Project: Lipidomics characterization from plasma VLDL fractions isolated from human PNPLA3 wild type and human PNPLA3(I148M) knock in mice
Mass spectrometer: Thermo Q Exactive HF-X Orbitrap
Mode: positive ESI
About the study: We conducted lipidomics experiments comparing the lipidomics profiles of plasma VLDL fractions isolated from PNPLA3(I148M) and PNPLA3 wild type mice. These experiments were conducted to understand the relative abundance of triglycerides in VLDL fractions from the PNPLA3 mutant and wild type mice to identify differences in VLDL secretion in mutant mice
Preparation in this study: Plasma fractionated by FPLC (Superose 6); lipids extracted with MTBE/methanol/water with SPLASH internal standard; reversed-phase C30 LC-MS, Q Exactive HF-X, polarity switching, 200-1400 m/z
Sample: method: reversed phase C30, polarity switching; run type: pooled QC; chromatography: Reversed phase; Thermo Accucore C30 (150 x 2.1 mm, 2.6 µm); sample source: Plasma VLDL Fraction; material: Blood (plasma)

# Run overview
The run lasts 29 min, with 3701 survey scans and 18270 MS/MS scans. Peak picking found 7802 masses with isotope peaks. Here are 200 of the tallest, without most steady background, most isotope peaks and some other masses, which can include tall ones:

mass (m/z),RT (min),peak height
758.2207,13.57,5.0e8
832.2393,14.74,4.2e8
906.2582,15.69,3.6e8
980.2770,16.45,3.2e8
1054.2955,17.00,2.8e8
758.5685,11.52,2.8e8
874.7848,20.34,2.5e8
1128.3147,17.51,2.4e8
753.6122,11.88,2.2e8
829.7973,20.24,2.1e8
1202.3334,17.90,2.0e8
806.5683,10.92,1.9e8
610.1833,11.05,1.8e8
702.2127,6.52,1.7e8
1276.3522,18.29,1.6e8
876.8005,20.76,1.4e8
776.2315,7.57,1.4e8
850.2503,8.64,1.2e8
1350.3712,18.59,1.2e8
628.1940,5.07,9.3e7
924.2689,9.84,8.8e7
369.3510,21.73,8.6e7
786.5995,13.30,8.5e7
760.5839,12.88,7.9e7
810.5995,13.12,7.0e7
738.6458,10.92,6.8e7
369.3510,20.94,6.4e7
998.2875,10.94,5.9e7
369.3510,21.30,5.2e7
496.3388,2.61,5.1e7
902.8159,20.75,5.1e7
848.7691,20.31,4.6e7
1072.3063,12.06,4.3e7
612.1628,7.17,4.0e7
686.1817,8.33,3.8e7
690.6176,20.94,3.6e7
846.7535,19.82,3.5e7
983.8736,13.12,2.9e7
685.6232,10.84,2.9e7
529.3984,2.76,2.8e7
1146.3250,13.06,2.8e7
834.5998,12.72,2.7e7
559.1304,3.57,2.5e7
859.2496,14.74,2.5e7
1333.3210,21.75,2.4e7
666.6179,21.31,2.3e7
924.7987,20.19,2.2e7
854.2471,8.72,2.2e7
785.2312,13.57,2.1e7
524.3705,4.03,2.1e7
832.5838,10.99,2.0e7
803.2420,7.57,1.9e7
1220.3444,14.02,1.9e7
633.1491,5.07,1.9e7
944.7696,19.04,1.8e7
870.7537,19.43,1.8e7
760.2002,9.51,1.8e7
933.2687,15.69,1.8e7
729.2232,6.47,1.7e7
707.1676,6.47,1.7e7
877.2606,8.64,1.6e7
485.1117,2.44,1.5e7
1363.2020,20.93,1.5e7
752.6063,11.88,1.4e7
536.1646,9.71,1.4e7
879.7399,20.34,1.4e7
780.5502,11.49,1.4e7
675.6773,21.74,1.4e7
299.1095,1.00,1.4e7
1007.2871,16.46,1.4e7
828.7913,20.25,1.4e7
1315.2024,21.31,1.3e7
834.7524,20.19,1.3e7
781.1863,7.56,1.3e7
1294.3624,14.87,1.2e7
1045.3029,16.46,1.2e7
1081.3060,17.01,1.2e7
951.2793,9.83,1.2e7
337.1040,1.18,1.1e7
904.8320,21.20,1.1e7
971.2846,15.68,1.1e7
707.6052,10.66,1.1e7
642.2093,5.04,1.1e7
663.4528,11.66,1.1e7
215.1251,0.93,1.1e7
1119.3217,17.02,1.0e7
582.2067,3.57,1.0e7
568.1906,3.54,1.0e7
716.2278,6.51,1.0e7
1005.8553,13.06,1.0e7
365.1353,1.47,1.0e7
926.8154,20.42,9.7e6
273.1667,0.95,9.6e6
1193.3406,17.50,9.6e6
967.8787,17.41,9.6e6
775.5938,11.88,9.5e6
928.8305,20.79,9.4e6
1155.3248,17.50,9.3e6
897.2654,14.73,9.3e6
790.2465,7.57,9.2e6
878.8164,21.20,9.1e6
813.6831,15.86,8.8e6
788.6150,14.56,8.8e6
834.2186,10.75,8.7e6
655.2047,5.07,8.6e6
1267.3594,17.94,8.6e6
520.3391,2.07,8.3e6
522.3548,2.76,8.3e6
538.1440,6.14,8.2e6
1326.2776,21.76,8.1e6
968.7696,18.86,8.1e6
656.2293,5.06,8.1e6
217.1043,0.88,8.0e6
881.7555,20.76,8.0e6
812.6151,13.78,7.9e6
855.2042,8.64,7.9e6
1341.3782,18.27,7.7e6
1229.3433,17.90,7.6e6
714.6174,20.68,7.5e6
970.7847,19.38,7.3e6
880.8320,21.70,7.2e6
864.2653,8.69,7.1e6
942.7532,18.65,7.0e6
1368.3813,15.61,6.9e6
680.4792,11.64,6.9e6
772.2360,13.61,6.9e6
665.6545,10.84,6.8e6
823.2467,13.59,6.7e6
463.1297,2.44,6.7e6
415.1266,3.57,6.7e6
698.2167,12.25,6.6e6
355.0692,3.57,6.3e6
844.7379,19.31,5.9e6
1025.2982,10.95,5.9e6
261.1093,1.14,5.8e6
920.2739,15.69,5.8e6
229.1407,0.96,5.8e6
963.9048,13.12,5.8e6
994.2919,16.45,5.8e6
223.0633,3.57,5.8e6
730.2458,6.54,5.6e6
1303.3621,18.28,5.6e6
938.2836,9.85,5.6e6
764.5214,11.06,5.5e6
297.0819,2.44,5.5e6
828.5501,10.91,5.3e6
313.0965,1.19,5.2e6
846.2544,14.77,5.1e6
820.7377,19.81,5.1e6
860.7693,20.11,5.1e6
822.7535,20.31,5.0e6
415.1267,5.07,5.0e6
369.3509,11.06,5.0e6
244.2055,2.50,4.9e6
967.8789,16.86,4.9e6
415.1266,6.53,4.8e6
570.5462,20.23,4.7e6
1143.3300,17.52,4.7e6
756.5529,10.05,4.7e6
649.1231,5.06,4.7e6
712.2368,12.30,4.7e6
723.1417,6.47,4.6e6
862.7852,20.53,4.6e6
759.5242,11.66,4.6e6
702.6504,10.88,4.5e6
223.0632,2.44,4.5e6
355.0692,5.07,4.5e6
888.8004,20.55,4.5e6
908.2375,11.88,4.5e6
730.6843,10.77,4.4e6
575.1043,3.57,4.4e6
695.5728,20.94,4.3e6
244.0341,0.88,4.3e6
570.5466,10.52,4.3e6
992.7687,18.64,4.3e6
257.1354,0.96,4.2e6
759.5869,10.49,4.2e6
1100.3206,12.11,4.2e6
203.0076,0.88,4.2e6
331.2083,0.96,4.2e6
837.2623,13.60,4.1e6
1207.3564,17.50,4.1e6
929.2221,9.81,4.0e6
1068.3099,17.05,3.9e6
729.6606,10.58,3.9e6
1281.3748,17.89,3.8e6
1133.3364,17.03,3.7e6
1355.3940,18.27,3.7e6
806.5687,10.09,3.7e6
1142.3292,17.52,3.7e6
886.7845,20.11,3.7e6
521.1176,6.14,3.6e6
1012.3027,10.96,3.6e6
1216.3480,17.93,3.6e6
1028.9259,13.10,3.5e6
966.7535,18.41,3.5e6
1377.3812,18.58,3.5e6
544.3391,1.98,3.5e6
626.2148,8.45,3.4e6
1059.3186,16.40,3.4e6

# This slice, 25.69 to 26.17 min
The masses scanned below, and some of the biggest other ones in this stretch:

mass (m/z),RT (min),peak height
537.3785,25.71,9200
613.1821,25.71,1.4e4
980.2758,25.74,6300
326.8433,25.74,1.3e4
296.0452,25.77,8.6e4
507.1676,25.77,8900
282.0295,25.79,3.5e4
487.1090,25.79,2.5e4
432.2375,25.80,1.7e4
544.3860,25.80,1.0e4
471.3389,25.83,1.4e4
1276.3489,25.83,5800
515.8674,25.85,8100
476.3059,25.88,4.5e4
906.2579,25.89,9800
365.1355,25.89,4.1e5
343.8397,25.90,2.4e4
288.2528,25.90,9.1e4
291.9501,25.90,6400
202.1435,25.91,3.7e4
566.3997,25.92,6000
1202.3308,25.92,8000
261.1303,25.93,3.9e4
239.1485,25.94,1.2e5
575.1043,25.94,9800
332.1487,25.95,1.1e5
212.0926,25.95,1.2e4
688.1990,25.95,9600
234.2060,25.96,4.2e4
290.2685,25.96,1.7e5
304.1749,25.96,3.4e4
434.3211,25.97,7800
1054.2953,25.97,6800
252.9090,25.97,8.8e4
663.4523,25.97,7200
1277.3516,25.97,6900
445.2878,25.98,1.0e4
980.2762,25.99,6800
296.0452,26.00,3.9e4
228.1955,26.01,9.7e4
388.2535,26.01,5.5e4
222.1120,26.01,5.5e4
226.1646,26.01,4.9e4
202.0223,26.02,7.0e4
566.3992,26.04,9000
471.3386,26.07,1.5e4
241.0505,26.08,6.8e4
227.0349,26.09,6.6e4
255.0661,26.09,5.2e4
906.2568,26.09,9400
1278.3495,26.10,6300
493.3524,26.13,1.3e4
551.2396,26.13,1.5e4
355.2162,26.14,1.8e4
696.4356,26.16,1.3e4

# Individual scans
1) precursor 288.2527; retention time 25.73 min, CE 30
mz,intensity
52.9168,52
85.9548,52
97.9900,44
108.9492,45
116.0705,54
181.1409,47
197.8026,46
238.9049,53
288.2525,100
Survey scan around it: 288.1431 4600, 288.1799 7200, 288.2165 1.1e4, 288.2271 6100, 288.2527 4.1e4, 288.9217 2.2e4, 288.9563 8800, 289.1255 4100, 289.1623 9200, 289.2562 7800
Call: Ion formula probably C16H34NO3+. Much of the strong signal is not assigned to this ion.

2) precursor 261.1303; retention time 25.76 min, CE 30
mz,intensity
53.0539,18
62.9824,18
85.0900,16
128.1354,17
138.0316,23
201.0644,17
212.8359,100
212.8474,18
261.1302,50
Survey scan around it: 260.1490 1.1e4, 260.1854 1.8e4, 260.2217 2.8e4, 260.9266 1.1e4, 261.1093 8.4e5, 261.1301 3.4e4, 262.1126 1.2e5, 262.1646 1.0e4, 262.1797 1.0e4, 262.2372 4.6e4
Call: Ion formula C10H22NaO6+; adduct and structure open. This ion alone may not settle the call. The spectrum may be mixed.

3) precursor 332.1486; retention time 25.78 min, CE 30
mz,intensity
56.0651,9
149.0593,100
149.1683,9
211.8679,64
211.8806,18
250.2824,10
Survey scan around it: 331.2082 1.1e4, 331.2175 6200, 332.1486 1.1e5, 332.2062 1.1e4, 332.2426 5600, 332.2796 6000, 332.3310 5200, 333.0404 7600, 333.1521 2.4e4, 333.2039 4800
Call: Ion formula probably C18H22NO5+. Estimated probability 0.75.

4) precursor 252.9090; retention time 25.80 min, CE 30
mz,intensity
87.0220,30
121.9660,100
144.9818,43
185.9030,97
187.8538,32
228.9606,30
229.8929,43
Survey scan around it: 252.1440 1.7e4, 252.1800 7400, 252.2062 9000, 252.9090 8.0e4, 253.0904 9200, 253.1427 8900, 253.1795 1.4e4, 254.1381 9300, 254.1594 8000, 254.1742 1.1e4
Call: Likely inorganic or metal-containing ion. Estimated probability 0.80.

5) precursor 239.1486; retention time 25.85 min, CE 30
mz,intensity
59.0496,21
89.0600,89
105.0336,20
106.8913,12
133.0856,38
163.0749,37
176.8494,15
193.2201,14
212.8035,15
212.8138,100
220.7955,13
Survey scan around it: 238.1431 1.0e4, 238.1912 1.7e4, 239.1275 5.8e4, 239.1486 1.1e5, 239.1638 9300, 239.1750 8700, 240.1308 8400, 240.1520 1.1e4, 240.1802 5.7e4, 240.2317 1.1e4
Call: Assigned product ions: 133.0856 C6H13O3+, 89.0600 C4H9O2+, 59.0496 C3H7O+. Ion formula probably C10H23O6+. Much of the strong signal is not assigned to this ion.

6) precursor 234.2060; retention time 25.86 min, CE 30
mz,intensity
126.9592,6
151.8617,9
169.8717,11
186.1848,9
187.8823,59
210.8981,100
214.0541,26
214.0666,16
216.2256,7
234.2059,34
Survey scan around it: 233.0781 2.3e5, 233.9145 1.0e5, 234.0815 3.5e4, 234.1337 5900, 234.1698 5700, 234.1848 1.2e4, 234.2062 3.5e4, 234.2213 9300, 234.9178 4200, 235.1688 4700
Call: Likely inorganic or metal-containing ion. Estimated probability 0.80. The spectrum may be mixed.

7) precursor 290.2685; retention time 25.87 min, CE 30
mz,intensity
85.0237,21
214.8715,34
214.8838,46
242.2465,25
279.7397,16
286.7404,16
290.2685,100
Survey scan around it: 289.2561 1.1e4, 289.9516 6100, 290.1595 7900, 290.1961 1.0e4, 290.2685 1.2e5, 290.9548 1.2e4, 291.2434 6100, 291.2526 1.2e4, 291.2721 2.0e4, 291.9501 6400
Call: Ion formula probably C16H36NO3+. A better scan would help confirm this. Much of the strong signal is not assigned to this ion.

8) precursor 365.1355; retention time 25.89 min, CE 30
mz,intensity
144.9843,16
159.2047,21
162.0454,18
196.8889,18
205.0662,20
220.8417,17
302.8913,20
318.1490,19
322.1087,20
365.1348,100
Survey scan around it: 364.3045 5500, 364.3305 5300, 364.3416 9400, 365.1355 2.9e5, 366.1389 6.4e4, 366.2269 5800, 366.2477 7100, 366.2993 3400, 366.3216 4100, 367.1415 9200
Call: Ion formula probably C20H22NaO5+. This ion alone may not settle the call.

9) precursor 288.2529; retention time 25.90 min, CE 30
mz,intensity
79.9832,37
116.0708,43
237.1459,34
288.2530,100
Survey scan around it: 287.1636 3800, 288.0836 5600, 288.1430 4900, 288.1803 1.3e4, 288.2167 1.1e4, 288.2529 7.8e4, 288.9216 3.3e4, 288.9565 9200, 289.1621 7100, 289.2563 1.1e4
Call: Ion formula C16H34NO3+; adduct and structure open.

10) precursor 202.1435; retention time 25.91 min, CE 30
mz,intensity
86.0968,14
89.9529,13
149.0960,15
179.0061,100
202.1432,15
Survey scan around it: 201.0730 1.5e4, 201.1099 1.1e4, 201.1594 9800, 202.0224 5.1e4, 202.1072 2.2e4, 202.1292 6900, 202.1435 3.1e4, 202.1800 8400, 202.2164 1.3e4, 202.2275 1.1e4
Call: Ion formula probably C10H20NO3+. Much of the strong signal is not assigned to this ion. The spectrum may be mixed.

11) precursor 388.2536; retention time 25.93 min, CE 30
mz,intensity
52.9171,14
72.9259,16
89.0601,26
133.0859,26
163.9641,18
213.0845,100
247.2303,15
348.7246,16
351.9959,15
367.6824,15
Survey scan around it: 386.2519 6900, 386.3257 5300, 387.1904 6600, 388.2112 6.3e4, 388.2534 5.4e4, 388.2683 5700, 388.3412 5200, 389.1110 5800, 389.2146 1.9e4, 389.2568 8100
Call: Fragments: 133.0859 C6H13O3+, 89.0601 C4H9O2+. Ion formula probably C16H38NO9+. Estimated probability 0.69. The spectrum may be mixed.

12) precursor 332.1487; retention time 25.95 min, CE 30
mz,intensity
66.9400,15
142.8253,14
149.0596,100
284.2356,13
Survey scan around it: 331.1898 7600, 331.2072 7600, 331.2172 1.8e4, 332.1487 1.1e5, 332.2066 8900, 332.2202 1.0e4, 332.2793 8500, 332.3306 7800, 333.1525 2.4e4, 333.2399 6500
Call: Ion formula C18H22NO5+; adduct and structure open. Estimated probability 0.94.

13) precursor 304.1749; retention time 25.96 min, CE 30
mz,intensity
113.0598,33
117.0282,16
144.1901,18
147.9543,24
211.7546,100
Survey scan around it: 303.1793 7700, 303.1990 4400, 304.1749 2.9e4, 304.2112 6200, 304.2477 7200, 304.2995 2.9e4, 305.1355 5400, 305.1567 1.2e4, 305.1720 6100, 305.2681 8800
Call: Ion formula probably C14H26NO6+. A better scan would help confirm this. Much of the strong signal is not assigned to this ion. The spectrum may be mixed.

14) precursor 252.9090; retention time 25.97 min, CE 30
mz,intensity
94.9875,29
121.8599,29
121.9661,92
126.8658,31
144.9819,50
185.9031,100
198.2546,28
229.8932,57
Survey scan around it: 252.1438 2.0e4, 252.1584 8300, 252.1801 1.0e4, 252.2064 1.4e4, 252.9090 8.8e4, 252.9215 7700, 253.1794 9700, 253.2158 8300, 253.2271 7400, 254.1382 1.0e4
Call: Likely inorganic or metal-containing ion. Estimated probability 0.80.

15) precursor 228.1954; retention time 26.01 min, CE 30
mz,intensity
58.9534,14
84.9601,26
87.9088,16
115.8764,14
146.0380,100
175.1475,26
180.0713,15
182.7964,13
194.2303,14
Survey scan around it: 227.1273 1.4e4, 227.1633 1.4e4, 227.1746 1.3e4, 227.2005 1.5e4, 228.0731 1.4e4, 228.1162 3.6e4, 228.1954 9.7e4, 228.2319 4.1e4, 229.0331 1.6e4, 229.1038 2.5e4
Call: Ion formula probably C13H26NO2+. Much of the strong signal is not assigned to this ion. The spectrum may be mixed.

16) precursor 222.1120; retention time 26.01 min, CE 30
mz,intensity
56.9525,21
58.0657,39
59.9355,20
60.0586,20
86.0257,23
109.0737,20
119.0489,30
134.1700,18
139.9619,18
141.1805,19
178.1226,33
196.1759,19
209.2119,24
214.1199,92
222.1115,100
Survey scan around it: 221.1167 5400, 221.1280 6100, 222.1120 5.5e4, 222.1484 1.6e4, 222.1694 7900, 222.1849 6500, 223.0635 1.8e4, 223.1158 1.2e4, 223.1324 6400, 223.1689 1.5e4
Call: Neutral losses: CO2 to 178.1226. Ion formula probably C12H16NO3+. A better scan would help confirm this. Much of the strong signal is not assigned to this ion.

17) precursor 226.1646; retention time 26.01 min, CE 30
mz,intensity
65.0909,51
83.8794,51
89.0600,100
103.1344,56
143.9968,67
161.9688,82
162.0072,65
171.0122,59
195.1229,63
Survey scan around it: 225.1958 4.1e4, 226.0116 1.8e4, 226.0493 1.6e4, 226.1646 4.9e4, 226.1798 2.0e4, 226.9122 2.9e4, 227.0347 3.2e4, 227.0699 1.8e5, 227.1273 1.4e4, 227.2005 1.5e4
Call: Neutral losses: CH5N to 195.1229. Ion formula probably C9H24NO5+. This spectrum alone may not be enough to confirm it. Much of the strong signal is not assigned to this ion. The spectrum may be mixed.

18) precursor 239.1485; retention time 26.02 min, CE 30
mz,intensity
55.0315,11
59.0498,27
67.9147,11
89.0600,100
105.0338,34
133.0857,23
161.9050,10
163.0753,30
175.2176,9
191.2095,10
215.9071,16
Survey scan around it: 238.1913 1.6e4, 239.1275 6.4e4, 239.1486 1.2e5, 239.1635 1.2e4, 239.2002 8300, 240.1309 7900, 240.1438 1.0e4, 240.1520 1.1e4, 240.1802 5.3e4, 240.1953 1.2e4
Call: Assigned product ions: 105.0338 C7H5O+, 89.0600 C4H9O2+. Ion C10H23O6+, likely [M+H]+ of C10H22O6; structure open. Estimated probability 0.96. Likely class: Organooxygen compounds.

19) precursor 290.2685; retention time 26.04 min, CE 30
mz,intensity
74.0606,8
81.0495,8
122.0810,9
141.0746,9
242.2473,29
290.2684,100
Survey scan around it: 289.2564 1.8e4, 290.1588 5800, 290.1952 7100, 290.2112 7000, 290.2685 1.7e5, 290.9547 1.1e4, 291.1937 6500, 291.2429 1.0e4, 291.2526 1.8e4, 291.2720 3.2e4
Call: Assigned ions: 242.2473 C15H32NO+, 122.0810 C4H12NO3+, 74.0606 C3H8NO+. Ion formula probably C16H36NO3+. Estimated probability 0.78.
Structure candidates, most likely first:
- 0.09 dodecyl-hydroxy-bis(2-hydroxyethyl)azanium, CCCCCCCCCCCC[N+](O)(CCO)CCO as [M]+
- 0.03 16-hydroxypalmitic acid, O=C(O)CCCCCCCCCCCCCCCO as [M+NH4]+
- 0.88 other

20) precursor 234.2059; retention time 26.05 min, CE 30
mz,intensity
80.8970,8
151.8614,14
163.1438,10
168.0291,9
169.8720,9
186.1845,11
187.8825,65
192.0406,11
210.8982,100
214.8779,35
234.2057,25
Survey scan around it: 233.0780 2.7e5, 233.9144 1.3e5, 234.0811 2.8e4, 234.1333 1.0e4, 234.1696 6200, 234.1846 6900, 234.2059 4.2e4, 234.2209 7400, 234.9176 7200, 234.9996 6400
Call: Likely inorganic or metal-containing ion. Estimated probability 0.80. The spectrum may be mixed.

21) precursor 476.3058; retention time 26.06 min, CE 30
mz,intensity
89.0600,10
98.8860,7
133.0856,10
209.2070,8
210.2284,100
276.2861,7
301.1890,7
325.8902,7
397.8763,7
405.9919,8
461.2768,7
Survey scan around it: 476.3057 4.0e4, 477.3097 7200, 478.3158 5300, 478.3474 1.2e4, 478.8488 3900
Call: Ion formula probably C20H46NO11+. Much of the strong signal is not assigned to this ion.

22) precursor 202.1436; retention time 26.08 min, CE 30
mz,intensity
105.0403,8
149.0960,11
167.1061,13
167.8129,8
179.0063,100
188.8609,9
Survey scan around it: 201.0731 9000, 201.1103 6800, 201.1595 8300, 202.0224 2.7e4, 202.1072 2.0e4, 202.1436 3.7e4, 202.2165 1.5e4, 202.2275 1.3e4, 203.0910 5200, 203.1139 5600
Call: Ion formula probably C10H20NO3+. This spectrum alone may not be enough to confirm it. Much of the strong signal is not assigned to this ion. The spectrum may be mixed.

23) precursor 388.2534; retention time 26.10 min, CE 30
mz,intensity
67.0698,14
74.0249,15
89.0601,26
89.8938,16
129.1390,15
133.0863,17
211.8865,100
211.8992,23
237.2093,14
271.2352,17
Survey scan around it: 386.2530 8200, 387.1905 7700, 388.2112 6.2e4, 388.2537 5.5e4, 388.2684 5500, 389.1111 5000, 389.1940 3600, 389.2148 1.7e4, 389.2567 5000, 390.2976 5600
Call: Peaks explained: 133.0863 C6H13O3+, 89.0601 C4H9O2+. Ion formula probably C16H38NO9+. Much of the strong signal is not assigned to this ion. The spectrum may be mixed.

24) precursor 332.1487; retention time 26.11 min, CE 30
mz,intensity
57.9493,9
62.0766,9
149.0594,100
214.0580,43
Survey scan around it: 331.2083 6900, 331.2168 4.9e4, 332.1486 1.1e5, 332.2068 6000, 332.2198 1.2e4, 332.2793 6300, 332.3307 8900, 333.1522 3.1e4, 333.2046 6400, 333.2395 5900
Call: Ion formula C18H22NO5+; adduct and structure open. Estimated probability 0.90.

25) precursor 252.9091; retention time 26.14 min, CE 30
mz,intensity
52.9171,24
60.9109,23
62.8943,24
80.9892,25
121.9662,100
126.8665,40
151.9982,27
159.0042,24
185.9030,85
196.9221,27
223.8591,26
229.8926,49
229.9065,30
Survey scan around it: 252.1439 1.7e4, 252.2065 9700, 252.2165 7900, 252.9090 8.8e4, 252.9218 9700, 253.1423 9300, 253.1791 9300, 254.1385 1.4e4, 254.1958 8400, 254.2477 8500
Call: Likely inorganic or metal-containing ion. Estimated probability 0.65.

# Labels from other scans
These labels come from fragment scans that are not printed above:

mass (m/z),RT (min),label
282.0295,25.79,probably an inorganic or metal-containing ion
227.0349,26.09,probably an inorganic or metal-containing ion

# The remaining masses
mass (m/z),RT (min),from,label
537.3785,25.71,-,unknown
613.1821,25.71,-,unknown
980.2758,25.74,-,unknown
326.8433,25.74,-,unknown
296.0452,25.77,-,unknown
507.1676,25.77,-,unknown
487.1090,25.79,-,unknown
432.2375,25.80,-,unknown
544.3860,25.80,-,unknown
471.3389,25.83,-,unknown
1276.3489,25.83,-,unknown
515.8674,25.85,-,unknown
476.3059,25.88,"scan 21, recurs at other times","tentatively C20H46NO11+ (the spectrum may be mixed) (perhaps background, or a peak's tail)"
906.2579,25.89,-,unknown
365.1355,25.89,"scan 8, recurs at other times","tentatively C20H22NaO5+ (perhaps background, or a peak's tail)"
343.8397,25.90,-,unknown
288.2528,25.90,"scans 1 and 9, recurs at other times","tentatively C16H34NO3+ (the spectrum may be mixed) (perhaps background, or a peak's tail)"
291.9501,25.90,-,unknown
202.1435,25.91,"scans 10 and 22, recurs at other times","tentatively C10H20NO3+ (the spectrum may be mixed) (perhaps background, or a peak's tail)"
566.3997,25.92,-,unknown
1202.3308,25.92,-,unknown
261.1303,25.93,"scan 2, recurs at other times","probably C10H22NaO6+ (the spectrum may be mixed) (perhaps background, or a peak's tail)"
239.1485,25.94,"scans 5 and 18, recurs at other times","probably C10H22O6 [M+H]+ (perhaps background, or a peak's tail)"
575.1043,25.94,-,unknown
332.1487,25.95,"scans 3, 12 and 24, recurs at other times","tentatively C18H22NO5+ (perhaps background, or a peak's tail)"
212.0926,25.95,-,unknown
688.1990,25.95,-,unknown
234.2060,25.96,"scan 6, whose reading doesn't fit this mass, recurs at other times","unknown (perhaps background, or a peak's tail)"
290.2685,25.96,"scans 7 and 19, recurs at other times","tentatively C16H36NO3+ (the spectrum may be mixed) (perhaps background, or a peak's tail)"
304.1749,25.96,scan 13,tentatively C14H26NO6+ (the spectrum may be mixed)
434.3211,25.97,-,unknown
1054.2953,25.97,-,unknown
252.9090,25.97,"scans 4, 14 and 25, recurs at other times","probably an inorganic or metal-containing ion (perhaps background, or a peak's tail)"
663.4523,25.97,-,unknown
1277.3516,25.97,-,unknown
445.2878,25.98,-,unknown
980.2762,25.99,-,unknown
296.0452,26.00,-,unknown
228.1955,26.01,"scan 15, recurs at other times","tentatively C13H26NO2+ (the spectrum may be mixed) (perhaps background, or a peak's tail)"
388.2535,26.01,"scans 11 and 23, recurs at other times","tentatively C16H38NO9+ (the spectrum may be mixed) (perhaps background, or a peak's tail)"
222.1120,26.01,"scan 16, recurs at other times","tentatively C12H16NO3+ (the spectrum may be mixed) (perhaps background, or a peak's tail)"
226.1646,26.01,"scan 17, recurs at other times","tentatively C9H24NO5+ (the spectrum may be mixed) (perhaps background, or a peak's tail)"
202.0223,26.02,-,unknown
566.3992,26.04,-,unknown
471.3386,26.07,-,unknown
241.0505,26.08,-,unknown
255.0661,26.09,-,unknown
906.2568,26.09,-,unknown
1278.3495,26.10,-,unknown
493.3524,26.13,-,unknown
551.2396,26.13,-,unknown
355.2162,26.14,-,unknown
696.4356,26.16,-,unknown